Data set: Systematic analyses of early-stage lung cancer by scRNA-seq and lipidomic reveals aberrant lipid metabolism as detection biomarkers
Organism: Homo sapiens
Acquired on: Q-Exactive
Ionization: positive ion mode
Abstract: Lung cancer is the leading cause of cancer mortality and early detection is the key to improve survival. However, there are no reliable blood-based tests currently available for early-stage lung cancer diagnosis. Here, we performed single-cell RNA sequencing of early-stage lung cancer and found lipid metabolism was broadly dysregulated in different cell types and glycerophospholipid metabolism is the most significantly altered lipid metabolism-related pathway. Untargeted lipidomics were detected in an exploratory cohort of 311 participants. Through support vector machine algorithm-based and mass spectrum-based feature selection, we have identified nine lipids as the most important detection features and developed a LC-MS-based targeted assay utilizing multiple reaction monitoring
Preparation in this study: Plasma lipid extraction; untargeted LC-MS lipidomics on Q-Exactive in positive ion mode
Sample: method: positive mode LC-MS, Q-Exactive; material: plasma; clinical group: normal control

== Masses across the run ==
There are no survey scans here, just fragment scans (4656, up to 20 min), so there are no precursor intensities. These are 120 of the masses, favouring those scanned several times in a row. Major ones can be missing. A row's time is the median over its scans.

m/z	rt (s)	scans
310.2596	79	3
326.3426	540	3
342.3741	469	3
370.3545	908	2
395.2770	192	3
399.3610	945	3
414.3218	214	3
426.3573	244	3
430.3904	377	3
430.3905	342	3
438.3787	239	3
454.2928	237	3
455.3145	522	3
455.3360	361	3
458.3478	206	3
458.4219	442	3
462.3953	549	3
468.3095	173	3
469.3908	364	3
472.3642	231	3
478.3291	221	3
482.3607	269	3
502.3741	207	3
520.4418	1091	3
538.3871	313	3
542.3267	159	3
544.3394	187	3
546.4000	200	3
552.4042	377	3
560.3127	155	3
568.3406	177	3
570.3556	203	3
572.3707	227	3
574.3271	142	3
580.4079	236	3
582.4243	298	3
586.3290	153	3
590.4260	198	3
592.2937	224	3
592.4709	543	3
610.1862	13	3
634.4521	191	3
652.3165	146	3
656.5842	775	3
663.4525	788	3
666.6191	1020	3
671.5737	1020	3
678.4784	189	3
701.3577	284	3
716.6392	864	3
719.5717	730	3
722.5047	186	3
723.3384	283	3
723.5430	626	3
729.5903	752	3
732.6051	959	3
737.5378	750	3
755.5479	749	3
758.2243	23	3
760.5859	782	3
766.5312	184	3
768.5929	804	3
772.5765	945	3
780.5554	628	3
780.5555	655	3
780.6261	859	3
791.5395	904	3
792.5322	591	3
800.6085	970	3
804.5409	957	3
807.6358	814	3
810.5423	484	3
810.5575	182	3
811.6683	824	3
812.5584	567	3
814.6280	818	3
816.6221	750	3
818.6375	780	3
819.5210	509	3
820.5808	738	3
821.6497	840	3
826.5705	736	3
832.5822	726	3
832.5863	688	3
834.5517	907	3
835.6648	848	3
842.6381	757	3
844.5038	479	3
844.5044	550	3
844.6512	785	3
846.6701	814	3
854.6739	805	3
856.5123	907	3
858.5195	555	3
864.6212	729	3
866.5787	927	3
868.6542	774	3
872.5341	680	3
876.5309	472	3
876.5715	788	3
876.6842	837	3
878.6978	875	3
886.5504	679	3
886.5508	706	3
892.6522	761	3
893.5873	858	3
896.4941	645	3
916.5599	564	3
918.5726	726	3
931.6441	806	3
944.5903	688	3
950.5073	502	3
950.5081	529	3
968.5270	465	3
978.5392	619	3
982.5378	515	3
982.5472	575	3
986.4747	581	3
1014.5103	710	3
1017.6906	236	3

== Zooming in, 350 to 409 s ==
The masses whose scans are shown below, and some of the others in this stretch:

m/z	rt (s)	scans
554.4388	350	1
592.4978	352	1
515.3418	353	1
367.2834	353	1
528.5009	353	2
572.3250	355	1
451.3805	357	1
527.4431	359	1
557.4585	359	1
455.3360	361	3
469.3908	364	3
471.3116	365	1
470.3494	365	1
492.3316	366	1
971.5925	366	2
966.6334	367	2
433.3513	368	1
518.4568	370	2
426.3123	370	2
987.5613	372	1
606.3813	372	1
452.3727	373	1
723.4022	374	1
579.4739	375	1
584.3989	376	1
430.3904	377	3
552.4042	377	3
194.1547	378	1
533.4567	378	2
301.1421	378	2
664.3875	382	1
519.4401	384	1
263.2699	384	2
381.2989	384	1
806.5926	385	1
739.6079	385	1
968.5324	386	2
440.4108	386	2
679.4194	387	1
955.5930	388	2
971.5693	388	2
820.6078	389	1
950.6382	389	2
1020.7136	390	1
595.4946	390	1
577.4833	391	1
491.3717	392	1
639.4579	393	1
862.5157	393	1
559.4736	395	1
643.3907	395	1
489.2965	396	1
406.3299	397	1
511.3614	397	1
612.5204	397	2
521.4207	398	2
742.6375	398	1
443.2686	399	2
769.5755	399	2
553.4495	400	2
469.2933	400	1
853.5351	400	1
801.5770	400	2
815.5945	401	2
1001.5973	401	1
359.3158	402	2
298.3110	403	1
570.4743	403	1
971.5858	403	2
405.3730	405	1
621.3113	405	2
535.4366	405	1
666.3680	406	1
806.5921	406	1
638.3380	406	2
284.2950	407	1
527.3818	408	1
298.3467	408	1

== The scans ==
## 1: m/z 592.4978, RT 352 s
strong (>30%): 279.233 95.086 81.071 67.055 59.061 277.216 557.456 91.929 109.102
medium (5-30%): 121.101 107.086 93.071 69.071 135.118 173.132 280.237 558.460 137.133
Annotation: Fragments with one fitting formula: 135.118 C10H15+, 109.102 C8H13+, 107.086 C8H11+, 95.086 C7H11+, 93.071 C7H9+, 81.071 C6H9+, 69.071 C5H9+, 67.055 C5H7+, 59.061 C2H7N2+.

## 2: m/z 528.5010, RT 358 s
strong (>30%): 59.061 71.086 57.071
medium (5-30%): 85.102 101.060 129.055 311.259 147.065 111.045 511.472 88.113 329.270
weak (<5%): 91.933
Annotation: Ion C32H66NO4+, likely [M+NH4]+ of C32H62O4; structure open. Estimated probability 0.91. Class: Fatty Acyls.
Peaks:
57.071 C4H9+
71.086 C5H11+
85.102 C6H13+
101.060 C5H9O2+
111.045 C6H7O2+
129.055 C6H9O3+
147.065 C6H11O4+
329.270 C19H37O4+
511.472 C32H63O4+
Ranked candidates for C32H62O4 [M+NH4]+:
bis(11-methyldodecyl) hexanedioate, CC(C)CCCCCCCCCCOC(=O)CCCCC(=O)OCCCCCCCCCCC(C)C (0.16)
ditridecyl hexanedioate, CCCCCCCCCCCCCOC(=O)CCCCC(=O)OCCCCCCCCCCCCC (0.12)
none of these (0.72)

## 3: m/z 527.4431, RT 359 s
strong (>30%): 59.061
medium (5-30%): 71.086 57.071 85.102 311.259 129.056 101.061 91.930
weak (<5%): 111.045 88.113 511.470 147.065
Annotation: Tentative formulas, best first: C30H59N2O5+, score 0.65. If C30H59N2O5+: assigned product ions: 311.259 C19H35O3+, 147.065 C6H11O4+, 129.056 C6H9O3+, 111.045 C6H7O2+, 101.061 C5H9O2+, 88.113 C5H14N+, 85.102 C6H13+, 71.086 C5H11+, 59.061 C2H7N2+, 57.071 C4H9+.

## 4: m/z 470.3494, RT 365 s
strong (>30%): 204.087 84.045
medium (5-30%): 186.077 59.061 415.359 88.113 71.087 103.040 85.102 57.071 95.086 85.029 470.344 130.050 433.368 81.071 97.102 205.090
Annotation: [M+H]+ of C26H47NO6; probably CCCCCCCCCCCCCCCCCC(=O)OCC(O)COC(=O)C1CCC(=O)N1 or a near isomer. Estimated probability 0.74.
Peaks:
57.071 C4H9+
71.087 C5H11+
81.071 C6H9+
84.045 C4H6NO+
85.029 C4H5O2+
85.102 C6H13+
88.113 C5H14N+
95.086 C7H11+
97.102 C7H13+
103.040 C4H7O3+
130.050 C5H8NO3+
186.077 C8H12NO4+
204.087 C8H14NO5+

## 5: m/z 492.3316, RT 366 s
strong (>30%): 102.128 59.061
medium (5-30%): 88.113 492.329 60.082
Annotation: Comes out with scan 4, and the two masses fit one molecule, C26H47NO6, as [M+H]+ there and [M+Na]+ here. [M+Na]+ of C26H47NO6; probably CCCCCCCCCCCCCCCCCC(=O)OCC(O)COC(=O)C1CCC(=O)N1 or a near isomer. This ion alone may not settle the call. Estimated probability 0.70.
Peaks:
60.082 C3H10N+
88.113 C5H14N+
102.128 C6H16N+
492.329 C26H47NNaO6+ precursor

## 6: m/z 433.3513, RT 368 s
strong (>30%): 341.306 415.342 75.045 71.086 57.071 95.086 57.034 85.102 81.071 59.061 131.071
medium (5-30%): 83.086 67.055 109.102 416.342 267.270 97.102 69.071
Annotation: Ion C24H49O6+, likely [M+H]+ of C24H48O6; structure open. Estimated probability 1.00. Class: Glycerolipids.
Peaks:
57.034 C3H5O+
57.071 C4H9+
67.055 C5H7+
69.071 C5H9+
71.086 C5H11+
75.045 C3H7O2+
81.071 C6H9+
83.086 C6H11+
85.102 C6H13+
95.086 C7H11+
97.102 C7H13+
109.102 C8H13+
131.071 C6H11O3+
267.270 C18H35O+
341.306 C21H41O3+
415.342 C24H47O5+
Ranked candidates for C24H48O6 [M+H]+:
3-(2,3-Dihydroxypropoxy)-2-hydroxypropyl stearate, CCCCCCCCCCCCCCCCCC(=O)OCC(O)COCC(O)CO (0.44)
CCCCCCCCCCCCCCCCCC(=O)OC(CO)COCC(O)CO (0.05)
[2-(2,3-dihydroxypropoxy)-3-hydroxypropyl] octadecanoate, CCCCCCCCCCCCCCCCCC(=O)OCC(CO)OCC(O)CO (0.04)
none of these (0.47)

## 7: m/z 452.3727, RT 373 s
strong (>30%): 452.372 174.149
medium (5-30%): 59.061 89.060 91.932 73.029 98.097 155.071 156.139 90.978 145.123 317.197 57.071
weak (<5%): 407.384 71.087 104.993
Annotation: Ion C25H51NNaO4+, likely [M+Na]+ of C25H51NO4; structure open. Estimated probability 0.88. Class: Fatty Acyls. This ion alone may not settle the call.
Peaks:
57.071 C4H9+
71.087 C5H11+
73.029 C3H5O2+
98.097 C6H12N+
145.123 C8H17O2+
155.071 C8H11O3+
156.139 C9H18NO+
174.149 C9H20NO2+
452.372 C25H51NNaO4+ precursor

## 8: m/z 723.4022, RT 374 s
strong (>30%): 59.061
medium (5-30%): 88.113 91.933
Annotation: Fragments with one fitting formula: 88.113 C5H14N+, 59.061 C2H7N2+.

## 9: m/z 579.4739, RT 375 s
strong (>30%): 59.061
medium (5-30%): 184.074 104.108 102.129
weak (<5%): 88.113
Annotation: Tentative formulas, best first: C34H63N2O5+, score 0.31. Fragments with one fitting formula: 104.108 C5H14NO+, 102.129 C6H16N+, 59.061 C2H7N2+.

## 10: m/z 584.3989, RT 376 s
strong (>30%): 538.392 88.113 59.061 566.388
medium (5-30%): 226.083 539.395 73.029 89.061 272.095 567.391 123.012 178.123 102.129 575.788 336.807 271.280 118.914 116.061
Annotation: Losses from the precursor: H2O to 566.388. Fragments with one fitting formula: 102.129 C6H16N+, 89.061 C4H9O2+, 88.113 C5H14N+, 73.029 C3H5O2+, 59.061 C2H7N2+.

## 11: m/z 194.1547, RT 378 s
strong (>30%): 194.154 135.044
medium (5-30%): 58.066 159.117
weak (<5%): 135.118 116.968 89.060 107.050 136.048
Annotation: Ion C12H20NO+, likely [M+H]+ of C12H19NO; structure open.

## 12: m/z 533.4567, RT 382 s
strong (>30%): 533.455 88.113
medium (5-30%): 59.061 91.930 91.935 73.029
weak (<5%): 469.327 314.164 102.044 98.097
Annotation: The ion is C32H62NaO4+. This ion alone may not settle the call. Much of the strong signal is not assigned to this ion.

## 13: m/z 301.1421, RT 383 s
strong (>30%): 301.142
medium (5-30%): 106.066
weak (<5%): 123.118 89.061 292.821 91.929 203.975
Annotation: Fragments with one fitting formula: 123.118 C9H15+, 106.066 C7H8N+, 89.061 C4H9O2+.

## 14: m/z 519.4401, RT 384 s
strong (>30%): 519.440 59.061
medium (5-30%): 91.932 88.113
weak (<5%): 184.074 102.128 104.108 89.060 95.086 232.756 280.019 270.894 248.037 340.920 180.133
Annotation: Tentative composition C31H60NaO4+. This ion alone may not settle the call.

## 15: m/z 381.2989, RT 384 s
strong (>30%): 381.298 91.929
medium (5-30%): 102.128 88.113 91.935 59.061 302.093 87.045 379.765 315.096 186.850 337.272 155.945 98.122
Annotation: Tentative composition C21H42NaO4+. A better scan would help confirm this. Much of the strong signal is not assigned to this ion.

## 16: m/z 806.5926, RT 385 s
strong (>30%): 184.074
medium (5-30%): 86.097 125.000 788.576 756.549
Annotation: Tentatively the lipid PC 35:1;O2 (C43H84NO10P, [M+H]+). Estimated probability 0.57.
Peaks:
86.097 C5H12N+
125.000 C2H6O4P+
184.074 C5H15NO4P+

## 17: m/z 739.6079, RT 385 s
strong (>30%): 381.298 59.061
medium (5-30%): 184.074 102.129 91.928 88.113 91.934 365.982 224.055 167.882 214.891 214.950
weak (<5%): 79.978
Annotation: Tentative composition C42H84NaO8+. Estimated probability 0.88.
Peaks:
381.298 C21H42NaO4+

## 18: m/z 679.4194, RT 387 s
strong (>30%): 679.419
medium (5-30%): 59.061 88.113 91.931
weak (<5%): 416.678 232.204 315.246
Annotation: Fragments with one fitting formula: 88.113 C5H14N+, 59.061 C2H7N2+.

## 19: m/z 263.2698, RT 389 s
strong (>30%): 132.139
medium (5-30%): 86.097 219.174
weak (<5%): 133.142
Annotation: Tentative composition C14H35N2O2+. Estimated probability 0.78.
Peaks:
86.097 C5H12N+
132.139 C7H18NO+

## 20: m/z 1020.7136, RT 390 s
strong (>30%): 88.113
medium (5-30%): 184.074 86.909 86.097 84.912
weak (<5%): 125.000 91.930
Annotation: Fragments with one fitting formula: 88.113 C5H14N+, 86.097 C5H12N+.

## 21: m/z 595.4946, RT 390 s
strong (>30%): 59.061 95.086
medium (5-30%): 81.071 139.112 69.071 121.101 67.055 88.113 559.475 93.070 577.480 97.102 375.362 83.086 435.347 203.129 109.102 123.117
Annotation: Tentative composition C36H67O6+. Estimated probability 0.79.
Peaks:
67.055 C5H7+
69.071 C5H9+
81.071 C6H9+
83.086 C6H11+
93.070 C7H9+
95.086 C7H11+
97.102 C7H13+
109.102 C8H13+
121.101 C9H13+
123.117 C9H15+
139.112 C9H15O+
203.129 C10H19O4+
375.362 C26H47O+
435.347 C27H47O4+
559.475 C36H63O4+

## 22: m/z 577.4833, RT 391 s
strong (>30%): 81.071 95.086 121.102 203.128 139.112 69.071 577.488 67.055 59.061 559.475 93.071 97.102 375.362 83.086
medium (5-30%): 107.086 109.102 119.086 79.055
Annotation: Tentatively the lipid FA 36:3;O4 (C36H66O6, [M+H-H2O]+). Estimated probability 0.66.
Peaks:
67.055 C5H7+
69.071 C5H9+
79.055 C6H7+
81.071 C6H9+
83.086 C6H11+
93.071 C7H9+
95.086 C7H11+
97.102 C7H13+
107.086 C8H11+
109.102 C8H13+
119.086 C9H11+
121.102 C9H13+
139.112 C9H15O+
203.128 C10H19O4+
375.362 C26H47O+
559.475 C36H63O4+
577.488 C36H65O5+ precursor

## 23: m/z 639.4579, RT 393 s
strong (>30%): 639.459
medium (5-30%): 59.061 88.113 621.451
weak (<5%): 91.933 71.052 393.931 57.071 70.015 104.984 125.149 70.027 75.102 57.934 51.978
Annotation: Losses from the precursor: H2O to 621.451. Fragments with one fitting formula: 88.113 C5H14N+, 59.061 C2H7N2+, 57.071 C4H9+.

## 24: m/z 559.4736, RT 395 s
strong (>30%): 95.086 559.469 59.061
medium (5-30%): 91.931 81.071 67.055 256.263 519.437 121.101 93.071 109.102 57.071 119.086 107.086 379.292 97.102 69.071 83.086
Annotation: Appears at about the same time as scan 22, and the two masses fit one molecule, C36H66O6, as [M+H-H2O]+ there and [M+H-2H2O]+ here. Going by this scan only: Fragments with one fitting formula: 119.086 C9H11+, 109.102 C8H13+, 107.086 C8H11+, 97.102 C7H13+, 95.086 C7H11+, 93.071 C7H9+, 83.086 C6H11+, 81.071 C6H9+, 69.071 C5H9+, 67.055 C5H7+, 59.061 C2H7N2+, 57.071 C4H9+.

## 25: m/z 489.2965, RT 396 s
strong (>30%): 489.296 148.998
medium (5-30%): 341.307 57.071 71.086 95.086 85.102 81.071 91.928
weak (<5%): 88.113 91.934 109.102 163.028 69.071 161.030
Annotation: Ion C23H47NaO7P+, likely [M+Na]+ of C23H47O7P; structure open. Estimated probability 0.98. Class: Glycerophospholipids.
Peaks:
57.071 C4H9+
69.071 C5H9+
71.086 C5H11+
81.071 C6H9+
85.102 C6H13+
95.086 C7H11+
109.102 C8H13+
148.998 C2H7NaO4P+
341.307 C21H41O3+
489.296 C23H47NaO7P+ precursor
Ranked candidates for C23H47O7P [M+Na]+:
CCCCCCCCCCCCCCCCCC(=O)OCC(O)COP(=O)(OC)OC (in silico) (0.13)
CCCCCCCCCCCCCCCCCC(=O)OCC(O)COP(=O)(O)OCC (in silico) (0.07)
none of these (0.80)

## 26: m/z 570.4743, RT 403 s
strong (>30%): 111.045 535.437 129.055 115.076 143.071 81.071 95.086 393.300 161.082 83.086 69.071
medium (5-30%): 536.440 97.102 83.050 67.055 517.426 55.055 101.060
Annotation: Tentative formulas, best first: C33H64NO6+, score 0.86. If right, neutral C33H60O6, [M+NH4]+. If C33H64NO6+: fragment formulas: 535.437 C33H59O5+, 517.426 C33H57O4+, 161.082 C7H13O4+, 143.071 C7H11O3+, 129.055 C6H9O3+, 115.076 C6H11O2+, 111.045 C6H7O2+, 101.060 C5H9O2+, 97.102 C7H13+, 95.086 C7H11+, 83.086 C6H11+, 83.050 C5H7O+, 81.071 C6H9+, 69.071 C5H9+, 67.055 C5H7+, 55.055 C4H7+. Losses from the precursor: H2O + NH3 to 535.437.

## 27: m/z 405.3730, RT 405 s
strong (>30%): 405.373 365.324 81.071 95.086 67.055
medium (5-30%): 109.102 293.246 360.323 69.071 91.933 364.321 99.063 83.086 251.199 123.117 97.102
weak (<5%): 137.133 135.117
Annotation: Fragments with one fitting formula: 123.117 C9H15+, 109.102 C8H13+, 97.102 C7H13+, 95.086 C7H11+, 83.086 C6H11+, 81.071 C6H9+, 69.071 C5H9+, 67.055 C5H7+.

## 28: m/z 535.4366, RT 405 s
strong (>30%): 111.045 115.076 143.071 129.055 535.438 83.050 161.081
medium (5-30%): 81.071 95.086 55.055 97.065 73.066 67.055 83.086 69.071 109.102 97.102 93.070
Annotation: The ion is best explained as C33H59O5+.
Peaks:
55.055 C4H7+
67.055 C5H7+
69.071 C5H9+
73.066 C4H9O+
81.071 C6H9+
83.050 C5H7O+
83.086 C6H11+
93.070 C7H9+
95.086 C7H11+
97.065 C6H9O+
97.102 C7H13+
109.102 C8H13+
111.045 C6H7O2+
115.076 C6H11O2+
129.055 C6H9O3+
143.071 C7H11O3+
161.081 C7H13O4+
535.438 C33H59O5+ precursor

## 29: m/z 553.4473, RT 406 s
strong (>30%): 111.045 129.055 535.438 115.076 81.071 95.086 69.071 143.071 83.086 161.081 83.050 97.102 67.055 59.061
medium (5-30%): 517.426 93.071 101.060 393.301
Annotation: Formula only (level 4): C33H60O6, [M+H]+.
Peaks:
67.055 C5H7+
69.071 C5H9+
81.071 C6H9+
83.050 C5H7O+
83.086 C6H11+
93.071 C7H9+
95.086 C7H11+
97.102 C7H13+
101.060 C5H9O2+
111.045 C6H7O2+
115.076 C6H11O2+
129.055 C6H9O3+
143.071 C7H11O3+
161.081 C7H13O4+
393.301 C24H41O4+
517.426 C33H57O4+
535.438 C33H59O5+

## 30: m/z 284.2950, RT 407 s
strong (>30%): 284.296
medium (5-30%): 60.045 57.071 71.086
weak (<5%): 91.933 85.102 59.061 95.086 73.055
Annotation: Ion C18H38NO+, likely [M+H]+ of C18H37NO; structure open. Estimated probability 0.98.
Peaks:
57.071 C4H9+
60.045 C2H6NO+
71.086 C5H11+
85.102 C6H13+
95.086 C7H11+
284.296 C18H38NO+ precursor
Ranked candidates for C18H37NO [M+H]+:
N-hexadecylacetamide, CCCCCCCCCCCCCCCCNC(C)=O (0.40)
none of these (0.60)

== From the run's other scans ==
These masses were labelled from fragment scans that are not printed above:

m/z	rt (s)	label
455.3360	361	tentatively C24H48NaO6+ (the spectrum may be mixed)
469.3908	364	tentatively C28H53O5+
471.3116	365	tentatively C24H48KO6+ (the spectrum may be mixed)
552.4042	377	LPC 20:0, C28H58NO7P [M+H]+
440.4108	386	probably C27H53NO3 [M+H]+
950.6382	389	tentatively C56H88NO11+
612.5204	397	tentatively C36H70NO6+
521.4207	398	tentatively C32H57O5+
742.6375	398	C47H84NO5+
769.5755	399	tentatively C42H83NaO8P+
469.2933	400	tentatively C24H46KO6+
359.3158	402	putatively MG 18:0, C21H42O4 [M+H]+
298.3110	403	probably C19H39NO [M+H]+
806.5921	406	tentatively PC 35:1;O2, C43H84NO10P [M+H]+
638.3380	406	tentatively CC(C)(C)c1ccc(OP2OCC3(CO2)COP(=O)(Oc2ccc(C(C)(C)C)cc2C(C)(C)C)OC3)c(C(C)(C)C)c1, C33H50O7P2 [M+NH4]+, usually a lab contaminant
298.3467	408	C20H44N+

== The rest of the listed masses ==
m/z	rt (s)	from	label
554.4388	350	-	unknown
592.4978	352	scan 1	unknown
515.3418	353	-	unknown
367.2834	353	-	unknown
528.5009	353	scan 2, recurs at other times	probably C32H62O4 [M+NH4]+ (perhaps background, or a peak's tail)
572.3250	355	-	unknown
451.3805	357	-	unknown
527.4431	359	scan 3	unknown
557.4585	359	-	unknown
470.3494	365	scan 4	likely CCCCCCCCCCCCCCCCCC(=O)OCC(O)COC(=O)C1CCC(=O)N1 or an isomer, C26H47NO6 [M+H]+
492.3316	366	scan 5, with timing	probably [M+Na]+ of the molecule that gives 470.3494 (C26H47NO6)
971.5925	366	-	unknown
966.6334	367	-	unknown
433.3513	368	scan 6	probably C24H48O6 [M+H]+
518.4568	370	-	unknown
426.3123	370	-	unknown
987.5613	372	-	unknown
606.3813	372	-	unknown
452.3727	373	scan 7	probably C25H51NO4 [M+Na]+
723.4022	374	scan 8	unknown
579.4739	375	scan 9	unknown
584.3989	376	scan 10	unknown
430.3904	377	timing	probably [M+H]+ of the molecule that gives 452.3727 (C25H51NO4)
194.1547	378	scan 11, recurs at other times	probably C12H19NO [M+H]+ (perhaps background, or a peak's tail)
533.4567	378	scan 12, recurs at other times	probably C32H62NaO4+ (the spectrum may be mixed) (perhaps background, or a peak's tail)
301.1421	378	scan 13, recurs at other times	unknown (perhaps background, or a peak's tail)
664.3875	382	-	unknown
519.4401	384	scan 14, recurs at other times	tentatively C31H60NaO4+ (perhaps background, or a peak's tail)
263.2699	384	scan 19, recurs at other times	tentatively C14H35N2O2+ (perhaps background, or a peak's tail)
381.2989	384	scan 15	tentatively C21H42NaO4+ (the spectrum may be mixed)
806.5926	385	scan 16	tentatively PC 35:1;O2, C43H84NO10P [M+H]+
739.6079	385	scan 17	tentatively C42H84NaO8+
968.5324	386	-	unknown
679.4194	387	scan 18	unknown
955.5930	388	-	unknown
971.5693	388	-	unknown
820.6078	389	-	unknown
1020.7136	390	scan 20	unknown
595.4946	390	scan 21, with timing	probably [M+H]+ of the molecule that gives 577.4833 (tentatively FA 36:3;O4)
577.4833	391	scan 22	tentatively FA 36:3;O4, C36H66O6 [M+H-H2O]+
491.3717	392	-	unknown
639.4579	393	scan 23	unknown
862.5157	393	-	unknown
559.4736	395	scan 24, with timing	probably [M+H-2H2O]+ of the molecule that gives 577.4833 (tentatively FA 36:3;O4)
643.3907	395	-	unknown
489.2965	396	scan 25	probably C23H47O7P [M+Na]+
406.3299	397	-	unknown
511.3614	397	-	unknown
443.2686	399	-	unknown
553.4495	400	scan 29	probably C33H60O6 [M+H]+
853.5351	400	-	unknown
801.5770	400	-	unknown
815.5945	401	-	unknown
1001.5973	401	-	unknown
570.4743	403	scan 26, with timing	probably [M+NH4]+ of the molecule that gives 553.4495 (C33H60O6)
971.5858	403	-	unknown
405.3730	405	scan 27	unknown
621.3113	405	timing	probably [M+H]+ of the molecule that gives 638.3380 (C33H50O7P2), usually a lab contaminant
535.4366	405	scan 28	C33H59O5+
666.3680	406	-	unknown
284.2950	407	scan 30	probably C18H37NO [M+H]+
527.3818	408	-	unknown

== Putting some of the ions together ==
- At 365 s, 2 masses probably come from one molecule, likely CCCCCCCCCCCCCCCCCC(=O)OCC(O)COC(=O)C1CCC(=O)N1 or an isomer (C26H47NO6): 470.3494 [M+H]+ and 492.3316 [M+Na]+.
- At 373 s, 2 masses probably come from one molecule, C25H51NO4: 452.3727 [M+Na]+ and 430.3904 [M+H]+.
- At 391 s, 3 masses probably come from one molecule, tentatively FA 36:3;O4 (C36H66O6): 577.4833 [M+H-H2O]+, 595.4946 [M+H]+ and 559.4736 [M+H-2H2O]+.
- At 400 s, 2 masses probably come from one molecule, C33H60O6: 553.4495 [M+H]+ and 570.4743 [M+NH4]+.
- At 406 s, 2 masses probably come from one molecule, tentatively CC(C)(C)c1ccc(OP2OCC3(CO2)COP(=O)(Oc2ccc(C(C)(C)C)cc2C(C)(C)C)OC3)c(C(C)(C)C)c1 (C33H50O7P2), usually a lab contaminant: 638.3380 [M+NH4]+ and 621.3113 [M+H]+.